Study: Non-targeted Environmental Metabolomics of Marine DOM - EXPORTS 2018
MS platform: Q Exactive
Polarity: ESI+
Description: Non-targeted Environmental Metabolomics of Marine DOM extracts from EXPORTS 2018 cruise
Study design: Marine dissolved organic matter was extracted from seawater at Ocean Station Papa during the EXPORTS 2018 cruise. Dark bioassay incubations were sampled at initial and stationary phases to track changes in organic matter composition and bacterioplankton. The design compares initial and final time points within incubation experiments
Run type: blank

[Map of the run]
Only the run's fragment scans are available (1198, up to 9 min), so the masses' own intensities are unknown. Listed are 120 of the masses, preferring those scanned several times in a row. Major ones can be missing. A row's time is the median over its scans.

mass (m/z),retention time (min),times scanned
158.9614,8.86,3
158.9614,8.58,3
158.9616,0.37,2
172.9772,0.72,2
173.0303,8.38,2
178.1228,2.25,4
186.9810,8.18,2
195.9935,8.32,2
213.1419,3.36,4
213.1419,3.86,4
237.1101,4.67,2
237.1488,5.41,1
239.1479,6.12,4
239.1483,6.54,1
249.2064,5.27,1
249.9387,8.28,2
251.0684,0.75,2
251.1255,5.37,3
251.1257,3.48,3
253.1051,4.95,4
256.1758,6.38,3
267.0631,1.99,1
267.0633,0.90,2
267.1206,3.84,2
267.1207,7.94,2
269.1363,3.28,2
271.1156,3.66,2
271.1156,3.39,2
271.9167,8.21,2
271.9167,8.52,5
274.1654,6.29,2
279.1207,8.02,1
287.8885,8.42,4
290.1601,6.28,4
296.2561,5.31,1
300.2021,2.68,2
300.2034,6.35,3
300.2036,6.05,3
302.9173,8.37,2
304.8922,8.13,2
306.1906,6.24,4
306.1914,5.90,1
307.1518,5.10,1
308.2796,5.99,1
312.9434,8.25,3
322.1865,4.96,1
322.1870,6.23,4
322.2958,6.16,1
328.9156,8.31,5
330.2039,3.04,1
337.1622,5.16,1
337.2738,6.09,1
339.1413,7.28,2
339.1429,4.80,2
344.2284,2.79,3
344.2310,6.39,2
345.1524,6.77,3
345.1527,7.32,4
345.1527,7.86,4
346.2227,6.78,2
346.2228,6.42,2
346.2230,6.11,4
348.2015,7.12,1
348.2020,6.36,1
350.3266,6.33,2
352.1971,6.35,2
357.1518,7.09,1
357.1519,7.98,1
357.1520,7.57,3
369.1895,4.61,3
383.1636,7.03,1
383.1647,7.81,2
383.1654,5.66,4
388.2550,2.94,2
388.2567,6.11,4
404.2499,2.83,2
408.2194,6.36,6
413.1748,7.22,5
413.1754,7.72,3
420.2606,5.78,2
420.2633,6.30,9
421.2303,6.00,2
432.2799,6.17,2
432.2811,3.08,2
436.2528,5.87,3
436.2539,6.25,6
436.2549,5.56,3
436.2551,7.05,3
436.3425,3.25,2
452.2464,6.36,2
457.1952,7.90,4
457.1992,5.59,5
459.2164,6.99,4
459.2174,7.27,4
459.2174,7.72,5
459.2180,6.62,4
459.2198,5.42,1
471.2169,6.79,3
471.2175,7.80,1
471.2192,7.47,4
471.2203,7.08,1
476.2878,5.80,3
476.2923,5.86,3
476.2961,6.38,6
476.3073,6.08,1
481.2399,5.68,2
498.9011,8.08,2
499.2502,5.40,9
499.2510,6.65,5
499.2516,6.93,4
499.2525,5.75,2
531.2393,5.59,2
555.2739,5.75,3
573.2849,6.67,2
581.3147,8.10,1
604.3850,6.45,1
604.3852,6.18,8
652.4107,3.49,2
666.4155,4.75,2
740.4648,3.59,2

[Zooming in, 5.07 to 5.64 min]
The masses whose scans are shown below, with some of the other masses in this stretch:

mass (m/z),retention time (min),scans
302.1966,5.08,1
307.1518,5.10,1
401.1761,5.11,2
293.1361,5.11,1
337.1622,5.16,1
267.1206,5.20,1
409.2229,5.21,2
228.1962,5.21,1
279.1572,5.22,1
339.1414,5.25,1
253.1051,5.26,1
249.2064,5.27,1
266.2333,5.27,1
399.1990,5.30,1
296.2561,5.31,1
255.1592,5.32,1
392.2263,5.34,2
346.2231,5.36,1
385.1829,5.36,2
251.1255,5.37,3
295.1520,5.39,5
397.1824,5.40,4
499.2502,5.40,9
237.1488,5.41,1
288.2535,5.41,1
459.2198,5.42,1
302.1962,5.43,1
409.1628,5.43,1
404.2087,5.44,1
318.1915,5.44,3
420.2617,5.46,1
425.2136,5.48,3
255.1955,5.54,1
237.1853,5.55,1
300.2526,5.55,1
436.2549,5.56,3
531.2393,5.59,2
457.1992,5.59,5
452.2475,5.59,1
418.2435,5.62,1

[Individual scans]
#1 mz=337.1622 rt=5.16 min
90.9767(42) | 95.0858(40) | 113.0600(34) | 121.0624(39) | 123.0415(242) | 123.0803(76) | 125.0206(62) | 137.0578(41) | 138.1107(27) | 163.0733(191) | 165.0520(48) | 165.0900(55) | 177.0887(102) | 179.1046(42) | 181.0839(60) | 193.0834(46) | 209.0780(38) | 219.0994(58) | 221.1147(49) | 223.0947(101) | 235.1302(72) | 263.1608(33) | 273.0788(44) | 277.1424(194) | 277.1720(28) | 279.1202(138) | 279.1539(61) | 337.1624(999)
C16H26NaO6+; most likely C16H26O6 as [M+Na]+. No structure assigned.
Annotated peaks: 95.0858 = C7H11+; 113.0600 = C6H9O2+; 121.0624 = C6H10NaO+; 125.0206 = C4H6NaO3+; 163.0733 = C8H12NaO2+ loss of C8H14O4; 165.0520 = C7H10NaO3+ loss of C9H16O3; 177.0887 = C9H14NaO2+ loss of C7H12O4; 179.1046 = C9H16NaO2+ loss of C7H10O4; 181.0839 = C8H14NaO3+ loss of C8H12O3; 193.0834 = C9H14NaO3+ loss of C7H12O3; 209.0780 = C9H14NaO4+ loss of C7H12O2; 219.0994 = C11H16NaO3+ loss of C5H10O3; 221.1147 = C11H18NaO3+ loss of C5H8O3; 223.0947 = C10H16NaO4+ loss of C6H10O2; 235.1302 = C12H20NaO3+ loss of C4H6O3; 279.1202 = C13H20NaO5+ loss of C3H6O; 337.1624 = precursor

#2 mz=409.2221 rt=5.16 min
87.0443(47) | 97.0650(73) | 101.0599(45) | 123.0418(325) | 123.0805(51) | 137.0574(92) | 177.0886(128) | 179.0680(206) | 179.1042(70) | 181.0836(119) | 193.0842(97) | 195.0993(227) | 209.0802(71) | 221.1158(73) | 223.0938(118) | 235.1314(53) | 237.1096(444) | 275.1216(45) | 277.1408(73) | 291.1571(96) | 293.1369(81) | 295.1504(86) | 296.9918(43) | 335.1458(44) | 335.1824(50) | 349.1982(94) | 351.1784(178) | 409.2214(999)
Small ions: 101.0599 C5H9O2+, 97.0650 C6H9O+, 87.0443 C4H7O2+.

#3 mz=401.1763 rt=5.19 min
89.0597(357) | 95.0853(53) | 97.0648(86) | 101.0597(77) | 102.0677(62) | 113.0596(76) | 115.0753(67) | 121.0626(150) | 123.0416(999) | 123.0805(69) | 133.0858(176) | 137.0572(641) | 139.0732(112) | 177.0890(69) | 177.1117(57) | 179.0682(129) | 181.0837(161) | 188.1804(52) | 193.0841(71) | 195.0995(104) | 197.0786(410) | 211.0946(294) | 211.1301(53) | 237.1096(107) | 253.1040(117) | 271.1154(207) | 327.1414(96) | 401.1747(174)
C17H30NaO9+; most likely C17H30O9 as [M+Na]+. No structure assigned.
Annotated peaks: 89.0597 = C4H9O2+; 95.0853 = C7H11+; 97.0648 = C6H9O+; 101.0597 = C5H9O2+; 113.0596 = C6H9O2+; 115.0753 = C6H11O2+; 121.0626 = C6H10NaO+; 133.0858 = C6H13O3+; 139.0732 = C6H12NaO2+; 177.0890 = C9H14NaO2+; 177.1117 = C8H17O4+; 179.0682 = C8H12NaO3+; 181.0837 = C8H14NaO3+; 193.0841 = C9H14NaO3+; 195.0995 = C9H16NaO3+; 197.0786 = C8H14NaO4+; 211.0946 = C9H16NaO4+ loss of C8H14O5; 211.1301 = C10H20NaO3+ loss of C7H10O6; 237.1096 = C11H18NaO4+ loss of C6H12O5; 253.1040 = C11H18NaO5+ loss of C6H12O4; 271.1154 = C11H20NaO6+ loss of C6H10O3; 327.1414 = C14H24NaO7+ loss of C3H6O2; 401.1747 = precursor

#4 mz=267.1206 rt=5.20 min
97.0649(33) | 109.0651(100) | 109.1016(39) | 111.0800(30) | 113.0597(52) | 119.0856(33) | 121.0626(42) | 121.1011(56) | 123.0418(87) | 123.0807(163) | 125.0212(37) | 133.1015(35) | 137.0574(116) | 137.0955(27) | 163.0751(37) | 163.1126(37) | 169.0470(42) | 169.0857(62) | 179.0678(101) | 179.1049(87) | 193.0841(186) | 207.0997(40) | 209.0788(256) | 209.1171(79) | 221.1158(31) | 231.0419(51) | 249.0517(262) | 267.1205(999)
C12H20NaO5+; most likely C12H20O5 as [M+Na]+. No structure assigned.
Annotated peaks: 97.0649 = C6H9O+ loss of C6H11NaO4; 109.0651 = C7H9O+ loss of C5H11NaO4; 109.1016 = C8H13+ loss of C4H7NaO5; 111.0800 = C7H11O+ loss of C5H9NaO4; 113.0597 = C6H9O2+ loss of C6H11NaO3; 119.0856 = C9H11+; 121.0626 = C6H10NaO+ loss of C6H10O4; 121.1011 = C9H13+ loss of C3H7NaO5; 125.0212 = C4H6NaO3+ loss of C8H14O2; 133.1015 = C10H13+; 137.0955 = C9H13O+ loss of C3H7NaO4; 163.0751 = C10H11O2+; 163.1126 = C11H15O+; 169.0470 = C6H10NaO4+ loss of C6H10O; 169.0857 = C9H13O3+ loss of C3H7NaO2; 179.0678 = C8H12NaO3+ loss of C4H8O2; 179.1049 = C9H16NaO2+ loss of C3H4O3; 193.0841 = C9H14NaO3+ loss of C3H6O2; 207.0997 = C10H16NaO3+ loss of C2H4O2; 209.0788 = C9H14NaO4+ loss of C3H6O; 209.1171 = C12H17O3+; 221.1158 = C11H18NaO3+ loss of CH2O2; 267.1205 = precursor

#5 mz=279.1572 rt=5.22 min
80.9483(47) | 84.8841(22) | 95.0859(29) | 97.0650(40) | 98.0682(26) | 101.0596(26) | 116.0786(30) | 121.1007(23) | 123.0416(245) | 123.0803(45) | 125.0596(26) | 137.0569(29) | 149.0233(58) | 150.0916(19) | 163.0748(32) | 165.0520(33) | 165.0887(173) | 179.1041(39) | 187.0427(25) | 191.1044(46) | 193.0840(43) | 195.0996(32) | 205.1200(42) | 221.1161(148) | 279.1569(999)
Small ions: 125.0596 C7H9O2+, 121.1007 C9H13+, 101.0596 C5H9O2+, 97.0650 C6H9O+, 95.0859 C7H11+.

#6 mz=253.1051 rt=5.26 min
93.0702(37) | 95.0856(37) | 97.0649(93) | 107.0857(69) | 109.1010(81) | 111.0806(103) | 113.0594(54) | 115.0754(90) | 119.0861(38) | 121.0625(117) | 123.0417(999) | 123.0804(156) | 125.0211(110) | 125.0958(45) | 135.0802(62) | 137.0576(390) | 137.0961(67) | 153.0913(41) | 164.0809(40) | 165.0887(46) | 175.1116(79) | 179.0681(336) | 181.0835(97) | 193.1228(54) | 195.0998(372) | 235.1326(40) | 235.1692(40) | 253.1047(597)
C11H18NaO5+; most likely C11H18O5 as [M+Na]+. No structure assigned.
Annotated peaks: 97.0649 = C6H9O+ loss of C5H9NaO4; 107.0857 = C8H11+ loss of C3H7NaO5; 109.1010 = C8H13+ loss of C3H5NaO5; 111.0806 = C7H11O+ loss of C4H7NaO4; 113.0594 = C6H9O2+ loss of C5H9NaO3; 115.0754 = C6H11O2+ loss of C5H7NaO3; 121.0625 = C6H10NaO+ loss of C5H8O4; 125.0211 = C4H6NaO3+ loss of C7H12O2; 125.0958 = C8H13O+ loss of C3H5NaO4; 135.0802 = C9H11O+; 137.0961 = C9H13O+ loss of C2H5NaO4; 153.0913 = C9H13O2+ loss of C2H5NaO3; 165.0887 = C8H14NaO2+ loss of C3H4O3; 179.0681 = C8H12NaO3+ loss of C3H6O2; 181.0835 = C8H14NaO3+ loss of C3H4O2; 195.0998 = C9H16NaO3+ loss of C2H2O2; 253.1047 = precursor

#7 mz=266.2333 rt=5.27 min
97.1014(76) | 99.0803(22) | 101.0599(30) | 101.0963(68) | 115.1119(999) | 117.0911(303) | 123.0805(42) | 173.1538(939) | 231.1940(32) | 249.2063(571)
Likely Tri(propylene glycol) butyl ether, CCCCOCC(C)OCC(C)OCC(C)O (C13H28O4, [M+NH4]+).
Chance of each structure for C13H28O4 [M+NH4]+: Tri(propylene glycol) butyl ether, CCCCOCC(C)OCC(C)OCC(C)O 0.71; 3-[3-(3-butoxypropoxy)propoxy]propan-1-ol, CCCCOCCCOCCCOCCCO 0.08; other 0.21
Annotated peaks: 97.1014 = C7H13+; 101.0963 = C6H13O+; 115.1119 = C7H15O+ from *C(C)COCCCC; 117.0911 = C6H13O2+ from *CC(C)OCC(C)O; 173.1538 = C10H21O2+ from *C(C)COC(C)COCCCC; 249.2063 = C13H29O4+ loss of NH3

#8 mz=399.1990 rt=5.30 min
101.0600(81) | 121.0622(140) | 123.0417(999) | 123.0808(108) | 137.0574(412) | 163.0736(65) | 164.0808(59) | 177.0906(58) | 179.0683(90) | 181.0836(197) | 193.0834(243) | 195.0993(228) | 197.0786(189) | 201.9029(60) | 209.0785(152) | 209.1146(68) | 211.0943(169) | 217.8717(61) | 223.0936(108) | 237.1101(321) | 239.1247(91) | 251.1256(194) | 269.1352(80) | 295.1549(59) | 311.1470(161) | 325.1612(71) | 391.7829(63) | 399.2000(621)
C18H32NaO8+; most likely C18H32O8 as [M+Na]+. No structure assigned.
Annotated peaks: 101.0600 = C5H9O2+; 121.0622 = C6H10NaO+; 163.0736 = C8H12NaO2+; 177.0906 = C11H13O2+; 179.0683 = C8H12NaO3+; 181.0836 = C8H14NaO3+; 193.0834 = C9H14NaO3+; 195.0993 = C9H16NaO3+; 197.0786 = C8H14NaO4+; 209.0785 = C9H14NaO4+ loss of C9H18O4; 209.1146 = C10H18NaO3+ loss of C8H14O5; 211.0943 = C9H16NaO4+ loss of C9H16O4; 223.0936 = C10H16NaO4+ loss of C8H16O4; 237.1101 = C11H18NaO4+ loss of C7H14O4; 239.1247 = C11H20NaO4+ loss of C7H12O4; 251.1256 = C12H20NaO4+ loss of C6H12O4; 269.1352 = C12H22NaO5+ loss of C6H10O3; 295.1549 = C16H23O5+; 311.1470 = C14H24NaO6+ loss of C4H8O2; 399.2000 = precursor

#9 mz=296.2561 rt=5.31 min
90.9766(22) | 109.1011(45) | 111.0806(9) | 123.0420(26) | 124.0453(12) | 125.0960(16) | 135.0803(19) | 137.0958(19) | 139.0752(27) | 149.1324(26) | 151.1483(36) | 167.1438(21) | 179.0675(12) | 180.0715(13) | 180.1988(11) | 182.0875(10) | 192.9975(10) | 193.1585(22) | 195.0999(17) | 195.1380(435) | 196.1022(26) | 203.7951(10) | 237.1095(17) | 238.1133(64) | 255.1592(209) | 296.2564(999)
Unknown.

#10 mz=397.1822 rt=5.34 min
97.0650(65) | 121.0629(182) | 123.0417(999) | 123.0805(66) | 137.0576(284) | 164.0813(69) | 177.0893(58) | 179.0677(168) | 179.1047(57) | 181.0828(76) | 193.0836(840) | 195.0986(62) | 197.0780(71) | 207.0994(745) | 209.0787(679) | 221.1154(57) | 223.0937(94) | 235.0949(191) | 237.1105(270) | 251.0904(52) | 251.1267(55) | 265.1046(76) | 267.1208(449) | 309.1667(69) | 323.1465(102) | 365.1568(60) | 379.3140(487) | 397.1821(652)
C18H30NaO8+; most likely C18H30O8 as [M+Na]+. No structure assigned. A better scan would help confirm this.
Annotated peaks: 97.0650 = C6H9O+; 121.0629 = C6H10NaO+; 177.0893 = C9H14NaO2+; 179.0677 = C8H12NaO3+; 179.1047 = C9H16NaO2+; 181.0828 = C8H14NaO3+; 193.0836 = C9H14NaO3+; 195.0986 = C9H16NaO3+; 197.0780 = C8H14NaO4+; 207.0994 = C10H16NaO3+ loss of C8H14O5; 209.0787 = C9H14NaO4+ loss of C9H16O4; 221.1154 = C11H18NaO3+ loss of C7H12O5; 223.0937 = C10H16NaO4+ loss of C8H14O4; 235.0949 = C11H16NaO4+ loss of C7H14O4; 237.1105 = C11H18NaO4+ loss of C7H12O4; 265.1046 = C12H18NaO5+ loss of C6H12O3; 267.1208 = C12H20NaO5+ loss of C6H10O3; 309.1667 = C15H26NaO5+ loss of C3H4O3; 323.1465 = C15H24NaO6+ loss of C3H6O2; 365.1568 = C17H26NaO7+ loss of CH4O; 397.1821 = precursor

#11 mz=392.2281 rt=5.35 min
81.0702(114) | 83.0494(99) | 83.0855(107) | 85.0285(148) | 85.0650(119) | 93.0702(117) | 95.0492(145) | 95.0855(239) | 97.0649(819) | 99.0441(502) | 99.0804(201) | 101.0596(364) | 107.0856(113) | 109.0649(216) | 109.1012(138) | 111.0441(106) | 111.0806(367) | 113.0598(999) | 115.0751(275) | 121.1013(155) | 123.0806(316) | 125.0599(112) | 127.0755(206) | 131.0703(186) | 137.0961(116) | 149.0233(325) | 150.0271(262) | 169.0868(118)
Ion formula probably C18H34NO8+.
Annotated peaks: 81.0702 = C6H9+; 83.0494 = C5H7O+; 83.0855 = C6H11+; 85.0285 = C4H5O2+; 85.0650 = C5H9O+; 93.0702 = C7H9+; 95.0492 = C6H7O+; 95.0855 = C7H11+; 97.0649 = C6H9O+; 99.0441 = C5H7O2+; 99.0804 = C6H11O+; 101.0596 = C5H9O2+; 107.0856 = C8H11+; 109.0649 = C7H9O+; 109.1012 = C8H13+; 111.0441 = C6H7O2+; 111.0806 = C7H11O+; 113.0598 = C6H9O2+; 115.0751 = C6H11O2+; 121.1013 = C9H13+; 125.0599 = C7H9O2+; 127.0755 = C7H11O2+; 131.0703 = C6H11O3+; 137.0961 = C9H13O+; 149.0233 = C8H5O3+; 169.0868 = C9H13O3+

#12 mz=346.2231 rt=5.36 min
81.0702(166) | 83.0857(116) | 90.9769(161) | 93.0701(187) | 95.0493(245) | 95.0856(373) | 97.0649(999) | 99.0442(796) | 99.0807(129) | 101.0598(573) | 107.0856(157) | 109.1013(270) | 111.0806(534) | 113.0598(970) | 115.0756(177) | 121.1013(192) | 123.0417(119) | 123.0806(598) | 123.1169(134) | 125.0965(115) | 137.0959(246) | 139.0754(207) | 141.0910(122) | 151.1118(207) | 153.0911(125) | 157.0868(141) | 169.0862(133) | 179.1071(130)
C17H32NO6+; most likely C17H28O6 as [M+NH4]+. No structure assigned.
Annotated peaks: 81.0702 = C6H9+; 83.0857 = C6H11+; 93.0701 = C7H9+; 95.0493 = C6H7O+; 95.0856 = C7H11+; 97.0649 = C6H9O+; 99.0442 = C5H7O2+; 99.0807 = C6H11O+; 101.0598 = C5H9O2+; 107.0856 = C8H11+; 109.1013 = C8H13+; 111.0806 = C7H11O+; 113.0598 = C6H9O2+; 115.0756 = C6H11O2+; 121.1013 = C9H13+; 123.1169 = C9H15+; 125.0965 = C8H13O+; 137.0959 = C9H13O+; 139.0754 = C8H11O2+; 141.0910 = C8H13O2+; 151.1118 = C10H15O+ loss of C7H17NO5; 153.0911 = C9H13O2+ loss of C8H19NO4; 157.0868 = C8H13O3+ loss of C9H19NO3; 169.0862 = C9H13O3+ loss of C8H19NO3; 179.1071 = C11H15O2+

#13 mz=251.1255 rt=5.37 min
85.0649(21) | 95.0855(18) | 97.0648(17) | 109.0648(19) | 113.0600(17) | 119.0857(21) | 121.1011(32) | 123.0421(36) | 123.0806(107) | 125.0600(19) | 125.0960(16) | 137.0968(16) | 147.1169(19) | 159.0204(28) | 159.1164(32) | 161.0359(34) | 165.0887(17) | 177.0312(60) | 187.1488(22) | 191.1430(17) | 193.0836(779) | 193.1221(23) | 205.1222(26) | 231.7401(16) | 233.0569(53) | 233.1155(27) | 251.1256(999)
Ion formula probably C12H20NaO4+.
Annotated peaks: 121.1011 = C9H13+ loss of C3H7NaO4; 159.1164 = C12H15+; 193.0836 = C9H14NaO3+ loss of C3H6O; 251.1256 = precursor

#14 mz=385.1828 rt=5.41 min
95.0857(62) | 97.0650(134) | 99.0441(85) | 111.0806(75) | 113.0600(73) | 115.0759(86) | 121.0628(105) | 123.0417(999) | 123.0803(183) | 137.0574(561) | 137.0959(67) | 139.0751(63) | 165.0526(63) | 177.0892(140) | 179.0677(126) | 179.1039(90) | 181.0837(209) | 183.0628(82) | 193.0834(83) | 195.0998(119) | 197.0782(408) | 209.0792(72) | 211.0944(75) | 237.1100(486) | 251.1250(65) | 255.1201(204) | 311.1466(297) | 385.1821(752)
Ion formula probably C17H30NaO8+.
Annotated peaks: 95.0857 = C7H11+; 97.0650 = C6H9O+; 99.0441 = C5H7O2+; 111.0806 = C7H11O+; 113.0600 = C6H9O2+; 115.0759 = C6H11O2+; 121.0628 = C6H10NaO+; 137.0959 = C9H13O+; 139.0751 = C8H11O2+; 165.0526 = C7H10NaO3+; 177.0892 = C9H14NaO2+; 179.0677 = C8H12NaO3+; 179.1039 = C9H16NaO2+; 181.0837 = C8H14NaO3+; 183.0628 = C7H12NaO4+; 193.0834 = C9H14NaO3+ loss of C8H16O5; 195.0998 = C9H16NaO3+ loss of C8H14O5; 197.0782 = C8H14NaO4+ loss of C9H16O4; 209.0792 = C9H14NaO4+ loss of C8H16O4; 211.0944 = C9H16NaO4+ loss of C8H14O4; 237.1100 = C11H18NaO4+ loss of C6H12O4; 251.1250 = C12H20NaO4+ loss of C5H10O4; 255.1201 = C11H20NaO5+ loss of C6H10O3; 311.1466 = C14H24NaO6+ loss of C3H6O2; 385.1821 = precursor

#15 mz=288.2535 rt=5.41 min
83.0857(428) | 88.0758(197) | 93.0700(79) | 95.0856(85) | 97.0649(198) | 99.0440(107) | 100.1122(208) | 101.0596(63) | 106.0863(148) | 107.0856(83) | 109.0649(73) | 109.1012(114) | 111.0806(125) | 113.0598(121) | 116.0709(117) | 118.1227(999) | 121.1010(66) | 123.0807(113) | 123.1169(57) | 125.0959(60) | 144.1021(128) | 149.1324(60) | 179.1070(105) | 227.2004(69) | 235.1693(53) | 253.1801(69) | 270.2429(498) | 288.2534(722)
Ion formula C16H34NO3+; adduct and structure open.
Annotated peaks: 83.0857 = C6H11+; 88.0758 = C4H10NO+; 93.0700 = C7H9+; 95.0856 = C7H11+; 97.0649 = C6H9O+; 99.0440 = C5H7O2+; 100.1122 = C6H14N+ loss of C10H20O3; 101.0596 = C5H9O2+ loss of C11H25NO; 106.0863 = C4H12NO2+ loss of C12H22O; 107.0856 = C8H11+; 109.0649 = C7H9O+; 109.1012 = C8H13+; 111.0806 = C7H11O+; 113.0598 = C6H9O2+; 116.0709 = C5H10NO2+ loss of C11H24O; 118.1227 = C6H16NO+ loss of C10H18O2; 121.1010 = C9H13+; 123.1169 = C9H15+; 125.0959 = C8H13O+; 144.1021 = C7H14NO2+ loss of C9H20O; 149.1324 = C11H17+; 227.2004 = C14H27O2+ loss of C2H7NO; 270.2429 = C16H32NO2+ loss of H2O; 288.2534 = precursor

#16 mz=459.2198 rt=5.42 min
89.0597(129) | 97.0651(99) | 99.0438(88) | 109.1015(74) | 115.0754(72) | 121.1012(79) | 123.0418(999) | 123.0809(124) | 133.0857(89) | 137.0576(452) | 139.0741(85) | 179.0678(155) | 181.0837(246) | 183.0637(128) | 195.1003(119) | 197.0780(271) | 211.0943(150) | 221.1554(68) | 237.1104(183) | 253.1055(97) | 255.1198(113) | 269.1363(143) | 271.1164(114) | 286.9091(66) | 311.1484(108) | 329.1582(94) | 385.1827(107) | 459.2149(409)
Probably not a sample metabolite as such: magnesium adduct ion, MgC16H38N3O8Cl+.

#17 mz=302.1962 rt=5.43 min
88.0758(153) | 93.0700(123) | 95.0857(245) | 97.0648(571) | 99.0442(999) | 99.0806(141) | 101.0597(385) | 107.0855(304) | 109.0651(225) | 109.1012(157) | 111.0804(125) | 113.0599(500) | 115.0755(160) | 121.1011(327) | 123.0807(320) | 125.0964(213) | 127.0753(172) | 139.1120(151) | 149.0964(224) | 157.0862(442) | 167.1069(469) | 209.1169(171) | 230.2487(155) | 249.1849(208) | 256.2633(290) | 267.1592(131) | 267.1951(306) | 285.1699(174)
Ion formula C15H28NO5+; adduct and structure open.
Annotated peaks: 93.0700 = C7H9+; 95.0857 = C7H11+; 97.0648 = C6H9O+; 99.0442 = C5H7O2+; 99.0806 = C6H11O+; 101.0597 = C5H9O2+; 107.0855 = C8H11+ loss of C7H17NO5; 109.0651 = C7H9O+ loss of C8H19NO4; 109.1012 = C8H13+ loss of C7H15NO5; 111.0804 = C7H11O+ loss of C8H17NO4; 113.0599 = C6H9O2+ loss of C9H19NO3; 115.0755 = C6H11O2+ loss of C9H17NO3; 121.1011 = C9H13+ loss of C6H15NO5; 125.0964 = C8H13O+ loss of C7H15NO4; 127.0753 = C7H11O2+ loss of C8H17NO3; 139.1120 = C9H15O+ loss of C6H13NO4; 149.0964 = C10H13O+; 157.0862 = C8H13O3+ loss of C7H15NO2; 167.1069 = C10H15O2+ loss of C5H13NO3; 209.1169 = C12H17O3+; 267.1592 = C15H23O4+ loss of H2O + NH3; 285.1699 = C15H25O5+ loss of NH3

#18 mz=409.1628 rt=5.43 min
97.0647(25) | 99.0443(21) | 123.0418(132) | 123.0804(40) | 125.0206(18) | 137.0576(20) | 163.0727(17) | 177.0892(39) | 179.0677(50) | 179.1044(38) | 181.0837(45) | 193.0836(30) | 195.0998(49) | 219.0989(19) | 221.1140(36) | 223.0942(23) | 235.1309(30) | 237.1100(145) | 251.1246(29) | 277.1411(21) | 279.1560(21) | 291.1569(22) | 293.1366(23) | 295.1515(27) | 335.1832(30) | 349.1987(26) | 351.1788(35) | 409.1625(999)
Ion formula probably C22H26NaO6+.
Annotated peaks: 97.0647 = C6H9O+; 99.0443 = C5H7O2+; 125.0206 = C4H6NaO3+; 163.0727 = C8H12NaO2+; 177.0892 = C9H14NaO2+; 179.0677 = C8H12NaO3+; 179.1044 = C9H16NaO2+; 181.0837 = C8H14NaO3+; 193.0836 = C9H14NaO3+; 195.0998 = C9H16NaO3+; 219.0989 = C11H16NaO3+ loss of C11H10O3; 223.0942 = C10H16NaO4+ loss of C12H10O2; 235.1309 = C12H20NaO3+ loss of C10H6O3; 237.1100 = C11H18NaO4+ loss of C11H8O2; 251.1246 = C12H20NaO4+ loss of C10H6O2; 277.1411 = C14H22NaO4+ loss of C8H4O2; 293.1366 = C14H22NaO5+ loss of C8H4O; 409.1625 = precursor

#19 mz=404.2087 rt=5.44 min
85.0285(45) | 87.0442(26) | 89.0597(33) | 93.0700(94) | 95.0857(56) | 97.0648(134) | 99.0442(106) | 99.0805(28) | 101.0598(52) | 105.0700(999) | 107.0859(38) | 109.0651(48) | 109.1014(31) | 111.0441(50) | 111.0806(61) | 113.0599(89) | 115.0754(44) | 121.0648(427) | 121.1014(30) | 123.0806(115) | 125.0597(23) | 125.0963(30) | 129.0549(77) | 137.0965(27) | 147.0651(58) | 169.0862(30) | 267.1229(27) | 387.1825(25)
C22H30NO6+; most likely C22H26O6 as [M+NH4]+. No structure assigned.
Chance of each structure for C22H26O6 [M+NH4]+: Cc1ccc(C2OC3COC(c4ccc(C)cc4)OC3C(C(O)CO)O2)cc1 0.47; Cc1ccc(C2OCC(C(O)C(O)C3COC(c4ccc(C)cc4)O3)O2)cc1 0.09; Cc1ccccc1C1OC2COC(c3ccccc3C)OC2C(C(O)CO)O1 0.04; Cc1ccc(C2OCC(C3OC(c4ccc(C)cc4)OC3C(O)CO)O2)cc1 0.03; other 0.37
Annotated peaks: 85.0285 = C4H5O2+; 93.0700 = C7H9+; 95.0857 = C7H11+; 97.0648 = C6H9O+; 99.0442 = C5H7O2+; 101.0598 = C5H9O2+; 105.0700 = C8H9+; 109.0651 = C7H9O+; 111.0441 = C6H7O2+; 111.0806 = C7H11O+; 113.0599 = C6H9O2+; 115.0754 = C6H11O2+; 121.0648 = C8H9O+; 129.0549 = C6H9O3+; 147.0651 = C6H11O4+

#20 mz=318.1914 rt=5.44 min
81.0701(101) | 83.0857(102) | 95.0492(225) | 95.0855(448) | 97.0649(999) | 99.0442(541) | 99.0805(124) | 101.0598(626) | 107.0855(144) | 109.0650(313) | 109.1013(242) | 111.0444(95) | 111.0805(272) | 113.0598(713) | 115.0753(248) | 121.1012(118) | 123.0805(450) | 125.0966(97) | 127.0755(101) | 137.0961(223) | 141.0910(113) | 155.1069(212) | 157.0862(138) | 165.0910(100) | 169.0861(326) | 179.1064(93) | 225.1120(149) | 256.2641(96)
Ion formula C15H28NO6+; adduct and structure open.
Annotated peaks: 81.0701 = C6H9+; 83.0857 = C6H11+; 95.0492 = C6H7O+; 95.0855 = C7H11+; 97.0649 = C6H9O+; 99.0442 = C5H7O2+; 99.0805 = C6H11O+; 101.0598 = C5H9O2+; 107.0855 = C8H11+; 109.0650 = C7H9O+; 109.1013 = C8H13+; 111.0444 = C6H7O2+; 111.0805 = C7H11O+; 113.0598 = C6H9O2+; 115.0753 = C6H11O2+; 121.1012 = C9H13+ loss of C6H15NO6; 125.0966 = C8H13O+ loss of C7H15NO5; 127.0755 = C7H11O2+ loss of C8H17NO4; 137.0961 = C9H13O+ loss of C6H15NO5; 141.0910 = C8H13O2+ loss of C7H15NO4; 155.1069 = C9H15O2+ loss of C6H13NO4; 157.0862 = C8H13O3+ loss of C7H15NO3; 165.0910 = C10H13O2+; 169.0861 = C9H13O3+ loss of C6H15NO3; 225.1120 = C12H17O4+

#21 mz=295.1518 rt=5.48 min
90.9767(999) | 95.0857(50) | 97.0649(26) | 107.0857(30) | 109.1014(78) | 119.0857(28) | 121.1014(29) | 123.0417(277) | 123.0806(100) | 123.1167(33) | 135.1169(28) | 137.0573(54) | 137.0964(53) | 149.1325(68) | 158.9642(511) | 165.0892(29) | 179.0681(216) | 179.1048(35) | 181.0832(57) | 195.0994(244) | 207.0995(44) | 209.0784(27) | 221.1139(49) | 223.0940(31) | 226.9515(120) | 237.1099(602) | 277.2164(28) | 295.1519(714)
Ion formula probably C14H24NaO5+.

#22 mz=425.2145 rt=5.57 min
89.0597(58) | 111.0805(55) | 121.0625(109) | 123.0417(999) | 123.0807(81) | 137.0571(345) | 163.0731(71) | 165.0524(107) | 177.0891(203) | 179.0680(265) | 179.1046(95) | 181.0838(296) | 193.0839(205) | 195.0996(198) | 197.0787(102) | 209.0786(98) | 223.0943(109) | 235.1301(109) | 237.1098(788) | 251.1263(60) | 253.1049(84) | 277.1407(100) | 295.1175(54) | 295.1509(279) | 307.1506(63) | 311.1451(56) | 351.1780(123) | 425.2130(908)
C20H34NaO8+; most likely C20H34O8 as [M+Na]+. No structure assigned.
Annotated peaks: 89.0597 = C4H9O2+; 111.0805 = C7H11O+; 121.0625 = C6H10NaO+; 163.0731 = C8H12NaO2+; 165.0524 = C7H10NaO3+; 177.0891 = C9H14NaO2+; 179.0680 = C8H12NaO3+; 179.1046 = C9H16NaO2+; 181.0838 = C8H14NaO3+; 193.0839 = C9H14NaO3+; 195.0996 = C9H16NaO3+; 197.0787 = C8H14NaO4+; 209.0786 = C9H14NaO4+; 223.0943 = C10H16NaO4+; 235.1301 = C12H20NaO3+ loss of C8H14O5; 237.1098 = C11H18NaO4+ loss of C9H16O4; 251.1263 = C12H20NaO4+ loss of C8H14O4; 253.1049 = C11H18NaO5+ loss of C9H16O3; 277.1407 = C14H22NaO4+ loss of C6H12O4; 295.1509 = C14H24NaO5+ loss of C6H10O3; 351.1780 = C17H28NaO6+ loss of C3H6O2; 425.2130 = precursor

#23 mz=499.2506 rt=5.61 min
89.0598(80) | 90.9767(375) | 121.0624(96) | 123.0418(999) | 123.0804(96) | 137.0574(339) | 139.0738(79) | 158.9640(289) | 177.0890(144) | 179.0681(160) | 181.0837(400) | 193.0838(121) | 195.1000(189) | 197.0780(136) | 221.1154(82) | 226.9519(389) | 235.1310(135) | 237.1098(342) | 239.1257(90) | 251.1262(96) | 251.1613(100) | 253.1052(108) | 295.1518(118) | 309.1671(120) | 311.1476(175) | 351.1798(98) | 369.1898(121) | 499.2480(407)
Ion formula probably C23H40NaO10+.
Annotated peaks: 89.0598 = C4H9O2+; 121.0624 = C6H10NaO+; 139.0738 = C6H12NaO2+; 177.0890 = C9H14NaO2+; 179.0681 = C8H12NaO3+; 181.0837 = C8H14NaO3+; 193.0838 = C9H14NaO3+; 195.1000 = C9H16NaO3+; 197.0780 = C8H14NaO4+; 221.1154 = C11H18NaO3+; 235.1310 = C12H20NaO3+; 237.1098 = C11H18NaO4+; 239.1257 = C11H20NaO4+; 251.1262 = C12H20NaO4+; 251.1613 = C13H24NaO3+; 253.1052 = C11H18NaO5+; 295.1518 = C14H24NaO5+; 309.1671 = C15H26NaO5+ loss of C8H14O5; 311.1476 = C14H24NaO6+ loss of C9H16O4; 499.2480 = precursor

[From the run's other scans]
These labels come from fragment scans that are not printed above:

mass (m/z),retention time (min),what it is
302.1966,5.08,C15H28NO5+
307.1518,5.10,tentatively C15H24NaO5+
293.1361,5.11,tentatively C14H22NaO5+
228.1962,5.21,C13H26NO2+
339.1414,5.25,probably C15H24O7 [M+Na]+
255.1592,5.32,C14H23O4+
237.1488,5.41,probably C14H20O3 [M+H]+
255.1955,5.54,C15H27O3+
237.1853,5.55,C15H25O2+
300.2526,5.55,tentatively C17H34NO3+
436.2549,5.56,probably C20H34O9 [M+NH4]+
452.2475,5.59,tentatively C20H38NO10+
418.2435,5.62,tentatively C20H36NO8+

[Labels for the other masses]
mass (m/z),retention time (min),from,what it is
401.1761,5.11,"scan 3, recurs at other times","probably C17H30O9 [M+Na]+ (perhaps background, or a peak's tail)"
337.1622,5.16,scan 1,probably C16H26O6 [M+Na]+
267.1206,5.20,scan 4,probably C12H20O5 [M+Na]+
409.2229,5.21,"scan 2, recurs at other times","not assigned (perhaps background, or a peak's tail)"
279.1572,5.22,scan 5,not assigned
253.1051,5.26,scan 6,probably C11H18O5 [M+Na]+
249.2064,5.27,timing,"probably [M+H]+ of the molecule that gives 266.2333 (likely Tri(propylene glycol) butyl ether), usually a lab contaminant"
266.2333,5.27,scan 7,"likely Tri(propylene glycol) butyl ether, C13H28O4 [M+NH4]+, usually a lab contaminant"
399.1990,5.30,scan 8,probably C18H32O8 [M+Na]+
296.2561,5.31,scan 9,not assigned
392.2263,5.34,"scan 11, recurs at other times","tentatively C18H34NO8+ (perhaps background, or a peak's tail)"
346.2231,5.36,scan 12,probably C17H28O6 [M+NH4]+
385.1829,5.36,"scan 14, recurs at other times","tentatively C17H30NaO8+ (perhaps background, or a peak's tail)"
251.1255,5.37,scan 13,tentatively C12H20NaO4+
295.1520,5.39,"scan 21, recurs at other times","tentatively C14H24NaO5+ (perhaps background, or a peak's tail)"
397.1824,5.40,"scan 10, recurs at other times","probably C18H30O8 [M+Na]+ (perhaps background, or a peak's tail)"
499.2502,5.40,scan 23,tentatively C23H40NaO10+
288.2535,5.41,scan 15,C16H34NO3+
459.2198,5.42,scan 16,probably a magnesium adduct ion
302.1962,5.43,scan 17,C15H28NO5+
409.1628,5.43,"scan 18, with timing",probably [M+Na]+ of the molecule that gives 404.2087 (C22H26O6)
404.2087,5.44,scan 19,probably C22H26O6 [M+NH4]+
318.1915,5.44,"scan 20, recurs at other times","C15H28NO6+ (perhaps background, or a peak's tail)"
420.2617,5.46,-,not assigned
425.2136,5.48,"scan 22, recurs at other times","probably C20H34O8 [M+Na]+ (perhaps background, or a peak's tail)"
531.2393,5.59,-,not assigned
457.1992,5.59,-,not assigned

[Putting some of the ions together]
- At 5.27 min, 2 masses probably come from one molecule, likely Tri(propylene glycol) butyl ether (C13H28O4), usually a lab contaminant: 266.2333 [M+NH4]+ and 249.2064 [M+H]+.
- At 5.44 min, 2 masses probably come from one molecule, C22H26O6: 404.2087 [M+NH4]+ and 409.1628 [M+Na]+.